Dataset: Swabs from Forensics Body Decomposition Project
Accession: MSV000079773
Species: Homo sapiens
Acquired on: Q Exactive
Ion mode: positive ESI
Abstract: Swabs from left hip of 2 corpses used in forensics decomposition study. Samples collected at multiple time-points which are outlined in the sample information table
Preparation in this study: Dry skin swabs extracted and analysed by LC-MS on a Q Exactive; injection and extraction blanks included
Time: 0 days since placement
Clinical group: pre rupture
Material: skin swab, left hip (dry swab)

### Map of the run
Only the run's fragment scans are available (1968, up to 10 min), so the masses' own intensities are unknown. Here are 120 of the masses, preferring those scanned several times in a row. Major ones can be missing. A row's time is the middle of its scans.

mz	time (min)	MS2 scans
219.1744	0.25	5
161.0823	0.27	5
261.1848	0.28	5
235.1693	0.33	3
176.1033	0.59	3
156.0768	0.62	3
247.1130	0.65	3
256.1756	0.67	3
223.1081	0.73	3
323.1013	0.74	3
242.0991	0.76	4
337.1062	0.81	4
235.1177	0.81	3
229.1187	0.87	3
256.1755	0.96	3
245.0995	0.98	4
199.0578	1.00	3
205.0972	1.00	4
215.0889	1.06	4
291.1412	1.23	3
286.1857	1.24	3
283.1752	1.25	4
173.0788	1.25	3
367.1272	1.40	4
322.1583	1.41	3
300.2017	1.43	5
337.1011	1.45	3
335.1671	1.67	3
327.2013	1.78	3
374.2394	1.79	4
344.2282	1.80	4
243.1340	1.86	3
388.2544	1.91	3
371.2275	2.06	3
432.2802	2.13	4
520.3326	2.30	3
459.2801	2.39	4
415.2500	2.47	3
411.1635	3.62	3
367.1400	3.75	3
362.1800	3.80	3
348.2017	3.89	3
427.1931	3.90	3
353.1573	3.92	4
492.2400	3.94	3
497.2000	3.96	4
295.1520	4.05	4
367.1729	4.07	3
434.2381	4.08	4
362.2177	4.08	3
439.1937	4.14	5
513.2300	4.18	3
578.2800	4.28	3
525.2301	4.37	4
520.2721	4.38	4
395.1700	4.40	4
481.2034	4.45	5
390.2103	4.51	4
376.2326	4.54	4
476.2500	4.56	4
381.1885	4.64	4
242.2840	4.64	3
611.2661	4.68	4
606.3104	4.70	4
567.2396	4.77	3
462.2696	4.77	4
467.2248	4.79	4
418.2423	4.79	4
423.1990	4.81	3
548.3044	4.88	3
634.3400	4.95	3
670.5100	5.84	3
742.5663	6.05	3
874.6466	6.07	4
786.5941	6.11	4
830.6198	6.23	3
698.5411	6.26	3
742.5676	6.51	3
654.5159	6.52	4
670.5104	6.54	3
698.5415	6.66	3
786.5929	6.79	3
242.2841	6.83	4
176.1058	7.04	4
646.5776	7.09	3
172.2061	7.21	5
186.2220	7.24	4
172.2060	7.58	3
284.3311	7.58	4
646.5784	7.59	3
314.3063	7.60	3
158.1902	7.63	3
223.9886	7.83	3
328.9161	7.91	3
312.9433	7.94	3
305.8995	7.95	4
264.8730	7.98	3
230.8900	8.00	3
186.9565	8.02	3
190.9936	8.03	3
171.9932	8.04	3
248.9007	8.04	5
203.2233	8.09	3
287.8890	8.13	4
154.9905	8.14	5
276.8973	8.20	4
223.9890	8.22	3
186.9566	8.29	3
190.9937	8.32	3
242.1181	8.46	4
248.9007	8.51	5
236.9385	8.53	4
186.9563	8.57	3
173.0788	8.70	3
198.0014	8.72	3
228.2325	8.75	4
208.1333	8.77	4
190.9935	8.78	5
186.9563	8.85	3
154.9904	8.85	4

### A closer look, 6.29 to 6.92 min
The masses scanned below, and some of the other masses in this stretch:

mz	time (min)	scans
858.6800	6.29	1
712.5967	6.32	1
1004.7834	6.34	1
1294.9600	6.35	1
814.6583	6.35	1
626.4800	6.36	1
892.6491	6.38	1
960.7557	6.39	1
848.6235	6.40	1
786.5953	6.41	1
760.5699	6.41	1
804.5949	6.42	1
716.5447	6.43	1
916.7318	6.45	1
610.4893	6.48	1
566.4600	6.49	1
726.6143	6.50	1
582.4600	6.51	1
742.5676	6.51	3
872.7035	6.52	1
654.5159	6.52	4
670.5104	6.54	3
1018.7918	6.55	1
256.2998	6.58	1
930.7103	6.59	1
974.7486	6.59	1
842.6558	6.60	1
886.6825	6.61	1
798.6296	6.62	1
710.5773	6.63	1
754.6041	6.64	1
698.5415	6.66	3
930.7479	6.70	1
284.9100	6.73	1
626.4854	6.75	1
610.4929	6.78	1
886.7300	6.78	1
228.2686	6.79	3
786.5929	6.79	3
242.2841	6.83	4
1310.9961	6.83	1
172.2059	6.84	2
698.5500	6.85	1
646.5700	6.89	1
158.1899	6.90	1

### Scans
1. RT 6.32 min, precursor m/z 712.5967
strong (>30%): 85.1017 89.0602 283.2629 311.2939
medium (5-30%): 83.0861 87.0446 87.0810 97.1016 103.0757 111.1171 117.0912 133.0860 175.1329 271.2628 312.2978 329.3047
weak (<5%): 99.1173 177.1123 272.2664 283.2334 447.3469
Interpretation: Ion formula probably C38H82NO10+. A better scan would help confirm this.
Peak formulas, by exact mass: 329.3047: C20H41O3+; 311.2939: C20H39O2+; 283.2629: C18H35O2+; 271.2628: C17H35O2+; 175.1329: C9H19O3+; 117.0912: C6H13O2+; 111.1171: C8H15+; 103.0757: C5H11O2+; 99.1173: C7H15+; 97.1016: C7H13+; 87.0810: C5H11O+; 87.0446: C4H7O2+; 85.1017: C6H13+; 83.0861: C6H11+

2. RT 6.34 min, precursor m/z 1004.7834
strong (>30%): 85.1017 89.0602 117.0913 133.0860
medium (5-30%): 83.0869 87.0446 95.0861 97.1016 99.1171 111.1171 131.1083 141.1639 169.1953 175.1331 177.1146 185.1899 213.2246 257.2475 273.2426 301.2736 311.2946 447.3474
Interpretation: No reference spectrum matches. No confident formula. Low-mass fragments fit 169.1953 C12H25+, 141.1639 C10H21+, 111.1171 C8H15+, 99.1171 C7H15+, 97.1016 C7H13+, 95.0861 C7H11+, 89.0602 C4H9O2+, 87.0446 C4H7O2+, 85.1017 C6H13+. Often a marker: 89.0602 (polyethylene glycol unit); isomers are possible.

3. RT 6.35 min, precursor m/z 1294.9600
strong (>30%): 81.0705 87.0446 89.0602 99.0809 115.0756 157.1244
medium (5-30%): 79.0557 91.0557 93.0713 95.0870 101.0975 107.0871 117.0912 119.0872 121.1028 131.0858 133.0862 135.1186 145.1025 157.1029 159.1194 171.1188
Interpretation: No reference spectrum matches. No confident formula. Low-mass fragments fit 145.1025 C11H13+, 131.0858 C10H11+, 89.0602 C4H9O2+, 87.0446 C4H7O2+, 81.0705 C6H9+. Often a marker: 89.0602 (polyethylene glycol unit); isomers are possible.

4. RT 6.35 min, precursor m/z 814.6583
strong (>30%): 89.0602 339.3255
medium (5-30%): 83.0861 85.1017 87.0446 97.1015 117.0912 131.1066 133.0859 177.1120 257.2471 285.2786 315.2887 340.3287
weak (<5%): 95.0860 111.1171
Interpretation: Tentatively CCCCCCCCCCCCCCCCCCOCCOCCOCCCCCOCCOCCOCCOCCOCCOCCOCCOCCO or a related isomer (C43H88O12, [M+NH4]+).
Peak formulas, by exact mass: 339.3255: C22H43O2+; 315.2887: C19H39O3+; 285.2786: C18H37O2+; 257.2471: C16H33O2+; 131.1066: C7H15O2+; 117.0912: C6H13O2+; 111.1171: C8H15+; 97.1015: C7H13+; 95.0860: C7H11+; 87.0446: C4H7O2+; 85.1017: C6H13+; 83.0861: C6H11+

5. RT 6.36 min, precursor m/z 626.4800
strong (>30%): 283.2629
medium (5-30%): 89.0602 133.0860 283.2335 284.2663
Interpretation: [M+NH4]+ of C32H64O10; probably CCCCCCCCCCCCCCCC(=O)OCCOCCOCCOCCOCCOCCOCCOCCO or a near isomer. Likely class: Fatty Acyls.
Peak formulas, by exact mass: 283.2629: C18H35O2+; 89.0602: C4H9O2+

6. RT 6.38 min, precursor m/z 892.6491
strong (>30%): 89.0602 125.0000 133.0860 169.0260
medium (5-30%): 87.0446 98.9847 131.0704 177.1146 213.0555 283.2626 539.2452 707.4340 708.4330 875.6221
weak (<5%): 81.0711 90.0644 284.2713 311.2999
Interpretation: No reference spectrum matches. No confident formula. Low-mass fragments fit 89.0602 C4H9O2+, 87.0446 C4H7O2+. Often a marker: 89.0602 (polyethylene glycol unit); isomers are possible.

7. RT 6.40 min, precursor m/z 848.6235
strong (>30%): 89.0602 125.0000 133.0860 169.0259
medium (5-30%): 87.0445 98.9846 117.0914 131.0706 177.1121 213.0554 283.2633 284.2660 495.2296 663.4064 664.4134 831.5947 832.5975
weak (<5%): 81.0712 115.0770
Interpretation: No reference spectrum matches. No confident formula. Low-mass fragments fit 89.0602 C4H9O2+, 87.0445 C4H7O2+. Often a marker: 89.0602 (polyethylene glycol unit); isomers are possible.

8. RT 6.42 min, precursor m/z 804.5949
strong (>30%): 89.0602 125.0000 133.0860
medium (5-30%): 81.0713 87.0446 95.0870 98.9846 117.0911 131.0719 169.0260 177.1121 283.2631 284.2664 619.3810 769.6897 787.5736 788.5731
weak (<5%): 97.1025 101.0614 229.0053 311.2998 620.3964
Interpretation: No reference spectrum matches. No confident formula. Low-mass fragments fit 89.0602 C4H9O2+, 87.0446 C4H7O2+. Often a marker: 89.0602 (polyethylene glycol unit); isomers are possible.

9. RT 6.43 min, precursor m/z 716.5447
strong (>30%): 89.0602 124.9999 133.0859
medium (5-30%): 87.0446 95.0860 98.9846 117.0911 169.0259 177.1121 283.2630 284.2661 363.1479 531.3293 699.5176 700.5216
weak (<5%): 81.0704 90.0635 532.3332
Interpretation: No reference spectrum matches. No confident formula. Losses from the precursor: NH3 to 699.5176. Low-mass fragments fit 95.0860 C7H11+, 89.0602 C4H9O2+, 87.0446 C4H7O2+. Often a marker: 89.0602 (polyethylene glycol unit); isomers are possible.

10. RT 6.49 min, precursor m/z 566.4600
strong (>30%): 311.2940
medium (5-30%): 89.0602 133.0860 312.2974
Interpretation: [M+NH4]+ of C30H60O8; probably CCCCCCCCCCCCCCCCCC(=O)OCCOCCOCCOCCOCCOCCO or a near isomer. Likely class: Fatty Acyls.
Peak formulas, by exact mass: 311.2940: C20H39O2+

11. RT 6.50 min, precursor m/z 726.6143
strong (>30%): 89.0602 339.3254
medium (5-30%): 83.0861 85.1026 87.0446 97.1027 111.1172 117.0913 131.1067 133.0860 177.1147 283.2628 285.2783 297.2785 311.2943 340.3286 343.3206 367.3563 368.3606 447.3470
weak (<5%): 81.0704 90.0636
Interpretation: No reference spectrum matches. No confident formula. Low-mass fragments fit 111.1172 C8H15+, 89.0602 C4H9O2+, 87.0446 C4H7O2+, 83.0861 C6H11+. Often a marker: 89.0602 (polyethylene glycol unit); isomers are possible.

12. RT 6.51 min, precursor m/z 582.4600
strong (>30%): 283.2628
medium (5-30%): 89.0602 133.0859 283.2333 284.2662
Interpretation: Tentatively CCCCCCCCCCCCCCCC(=O)OCCOCCOCCOCCOCCOCCOCCO or a related isomer (C30H60O9, [M+NH4]+).
Peak formulas, by exact mass: 283.2628: C18H35O2+; 89.0602: C4H9O2+
Chance of each structure for C30H60O9 [M+NH4]+: CCCCCCCCCCCCCCCC(=O)OCCOCCOCCOCCOCCOCCOCCO (0.43); something else (0.57)

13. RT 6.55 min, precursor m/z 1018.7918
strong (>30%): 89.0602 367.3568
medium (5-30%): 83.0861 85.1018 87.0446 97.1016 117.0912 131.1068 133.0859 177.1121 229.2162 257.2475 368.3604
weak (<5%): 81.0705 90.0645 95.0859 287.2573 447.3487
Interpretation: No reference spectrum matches. No confident formula. Low-mass fragments fit 97.1016 C7H13+, 89.0602 C4H9O2+, 87.0446 C4H7O2+, 85.1018 C6H13+, 83.0861 C6H11+. Often a marker: 89.0602 (polyethylene glycol unit); isomers are possible.

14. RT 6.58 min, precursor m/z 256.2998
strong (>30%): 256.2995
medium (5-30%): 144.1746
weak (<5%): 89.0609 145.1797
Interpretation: Composition C17H38N+; not identified further. Likely class: Organonitrogen compounds.
Peak formulas, by exact mass: 256.2995: precursor; 144.1746: C9H22N+ (loss of C8H16)

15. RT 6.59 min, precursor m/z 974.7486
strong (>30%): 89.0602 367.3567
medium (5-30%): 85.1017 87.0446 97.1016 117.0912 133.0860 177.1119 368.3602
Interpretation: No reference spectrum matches. No confident formula. Low-mass fragments fit 97.1016 C7H13+, 89.0602 C4H9O2+, 87.0446 C4H7O2+, 85.1017 C6H13+. Often a marker: 89.0602 (polyethylene glycol unit); isomers are possible.

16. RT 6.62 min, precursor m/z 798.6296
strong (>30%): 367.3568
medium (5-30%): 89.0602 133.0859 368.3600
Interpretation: Likely formula C42H84O12 ([M+NH4]+, ion C42H88NO12+). Likely class: Fatty Acyls.
Peak formulas, by exact mass: 367.3568: C24H47O2+
Chance of each structure for C42H84O12 [M+NH4]+: CCCCCCCCCCCCCCCCCCCCCC(=O)OCCOCCOCCOCCOCCOCCOCCOCCOCCOCCO (in silico) (0.20); something else (0.80)

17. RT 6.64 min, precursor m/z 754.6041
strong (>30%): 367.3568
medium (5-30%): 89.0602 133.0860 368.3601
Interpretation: Likely formula C40H80O11 ([M+NH4]+, ion C40H84NO11+).
Peak formulas, by exact mass: 367.3568: C24H47O2+
Chance of each structure for C40H80O11 [M+NH4]+: CCCCCCCCCCCCCCCCCCCCCC(=O)OCCOCCOCCOCCOCCOCCOCCOCCOCCO (in silico) (0.20); something else (0.80)

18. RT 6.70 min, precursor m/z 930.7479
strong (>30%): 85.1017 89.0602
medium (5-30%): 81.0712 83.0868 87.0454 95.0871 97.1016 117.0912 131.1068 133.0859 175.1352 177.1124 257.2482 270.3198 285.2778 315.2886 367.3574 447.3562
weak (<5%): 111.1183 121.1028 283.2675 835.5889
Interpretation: Ion formula probably C49H104NO14+.
Peak formulas, by exact mass: 367.3574: C24H47O2+; 315.2886: C19H39O3+; 285.2778: C18H37O2+; 257.2482: C16H33O2+; 131.1068: C7H15O2+; 117.0912: C6H13O2+; 97.1016: C7H13+; 85.1017: C6H13+

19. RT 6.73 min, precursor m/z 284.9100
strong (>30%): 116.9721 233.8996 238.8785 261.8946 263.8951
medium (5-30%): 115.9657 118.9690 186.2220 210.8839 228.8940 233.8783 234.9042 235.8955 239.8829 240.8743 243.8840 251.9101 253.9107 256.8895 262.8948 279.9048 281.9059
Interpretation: Likely inorganic or metal-containing ion.

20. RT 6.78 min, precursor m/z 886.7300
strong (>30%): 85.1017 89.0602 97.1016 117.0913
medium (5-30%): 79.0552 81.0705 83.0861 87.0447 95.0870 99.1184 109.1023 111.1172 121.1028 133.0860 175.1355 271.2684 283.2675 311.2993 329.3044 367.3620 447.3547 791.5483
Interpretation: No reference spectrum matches. No confident formula. Low-mass fragments fit 111.1172 C8H15+, 109.1023 C8H13+, 97.1016 C7H13+, 89.0602 C4H9O2+, 87.0447 C4H7O2+, 85.1017 C6H13+, 83.0861 C6H11+, 81.0705 C6H9+, 79.0552 C6H7+. Often a marker: 89.0602 (polyethylene glycol unit); isomers are possible.

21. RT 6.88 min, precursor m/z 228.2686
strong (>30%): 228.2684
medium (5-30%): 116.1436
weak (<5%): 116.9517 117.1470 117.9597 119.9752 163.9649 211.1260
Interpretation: Composition C15H34N+; not identified further. Likely class: Organonitrogen compounds.
Peak formulas, by exact mass: 228.2684: precursor; 116.1436: C7H18N+ (loss of C8H16)

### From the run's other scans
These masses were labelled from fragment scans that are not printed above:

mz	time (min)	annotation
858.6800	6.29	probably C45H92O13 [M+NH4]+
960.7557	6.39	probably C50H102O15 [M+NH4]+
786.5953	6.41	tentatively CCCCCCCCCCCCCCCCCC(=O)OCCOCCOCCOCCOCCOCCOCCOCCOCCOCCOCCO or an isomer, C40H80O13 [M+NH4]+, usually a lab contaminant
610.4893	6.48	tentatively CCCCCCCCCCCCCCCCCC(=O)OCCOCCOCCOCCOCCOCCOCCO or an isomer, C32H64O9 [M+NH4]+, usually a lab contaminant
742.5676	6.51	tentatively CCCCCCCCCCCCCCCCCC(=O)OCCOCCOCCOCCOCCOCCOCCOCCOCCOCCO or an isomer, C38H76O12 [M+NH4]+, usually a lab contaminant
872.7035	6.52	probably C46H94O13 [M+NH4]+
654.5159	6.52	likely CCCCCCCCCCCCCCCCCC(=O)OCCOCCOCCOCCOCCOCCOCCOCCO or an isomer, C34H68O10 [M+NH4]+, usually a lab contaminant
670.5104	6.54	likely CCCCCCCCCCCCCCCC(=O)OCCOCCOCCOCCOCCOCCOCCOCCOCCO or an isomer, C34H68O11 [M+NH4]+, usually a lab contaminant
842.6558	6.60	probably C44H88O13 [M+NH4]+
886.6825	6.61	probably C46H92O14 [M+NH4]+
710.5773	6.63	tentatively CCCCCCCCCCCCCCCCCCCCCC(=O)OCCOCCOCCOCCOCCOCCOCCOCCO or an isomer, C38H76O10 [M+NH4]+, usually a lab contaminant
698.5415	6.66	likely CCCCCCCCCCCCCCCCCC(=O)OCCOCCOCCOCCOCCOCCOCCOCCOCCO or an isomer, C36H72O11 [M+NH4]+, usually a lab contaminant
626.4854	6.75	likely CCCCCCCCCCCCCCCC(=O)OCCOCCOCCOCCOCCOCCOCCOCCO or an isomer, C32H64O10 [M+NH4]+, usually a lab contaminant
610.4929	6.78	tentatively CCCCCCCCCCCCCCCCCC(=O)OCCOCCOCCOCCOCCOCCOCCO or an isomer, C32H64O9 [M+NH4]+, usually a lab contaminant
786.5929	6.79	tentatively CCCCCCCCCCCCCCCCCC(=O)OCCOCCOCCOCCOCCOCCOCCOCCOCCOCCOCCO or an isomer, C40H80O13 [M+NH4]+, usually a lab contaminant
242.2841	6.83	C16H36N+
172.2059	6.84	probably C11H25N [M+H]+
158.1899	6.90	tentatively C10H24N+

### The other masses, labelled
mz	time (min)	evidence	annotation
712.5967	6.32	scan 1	tentatively C38H82NO10+
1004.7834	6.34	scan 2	unknown
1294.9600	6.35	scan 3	unknown
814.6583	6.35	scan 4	tentatively CCCCCCCCCCCCCCCCCCOCCOCCOCCCCCOCCOCCOCCOCCOCCOCCOCCOCCO or an isomer, C43H88O12 [M+NH4]+, usually a lab contaminant
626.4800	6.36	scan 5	likely CCCCCCCCCCCCCCCC(=O)OCCOCCOCCOCCOCCOCCOCCOCCO or an isomer, C32H64O10 [M+NH4]+, usually a lab contaminant
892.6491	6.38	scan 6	unknown
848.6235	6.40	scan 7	unknown
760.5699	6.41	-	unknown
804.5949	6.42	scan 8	unknown
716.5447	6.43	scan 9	unknown
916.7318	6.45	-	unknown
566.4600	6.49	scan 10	likely CCCCCCCCCCCCCCCCCC(=O)OCCOCCOCCOCCOCCOCCO or an isomer, C30H60O8 [M+NH4]+, usually a lab contaminant
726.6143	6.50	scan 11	unknown
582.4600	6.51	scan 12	tentatively CCCCCCCCCCCCCCCC(=O)OCCOCCOCCOCCOCCOCCOCCO or an isomer, C30H60O9 [M+NH4]+, usually a lab contaminant
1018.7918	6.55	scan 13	unknown
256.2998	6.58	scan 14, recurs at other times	C17H38N+ (perhaps background, or a peak's tail)
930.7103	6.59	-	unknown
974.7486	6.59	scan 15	unknown
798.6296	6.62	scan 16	probably C42H84O12 [M+NH4]+
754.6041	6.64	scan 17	probably C40H80O11 [M+NH4]+
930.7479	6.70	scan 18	tentatively C49H104NO14+
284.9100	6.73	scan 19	probably an inorganic or metal-containing ion
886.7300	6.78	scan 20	unknown
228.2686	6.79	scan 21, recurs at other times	C15H34N+ (perhaps background, or a peak's tail)
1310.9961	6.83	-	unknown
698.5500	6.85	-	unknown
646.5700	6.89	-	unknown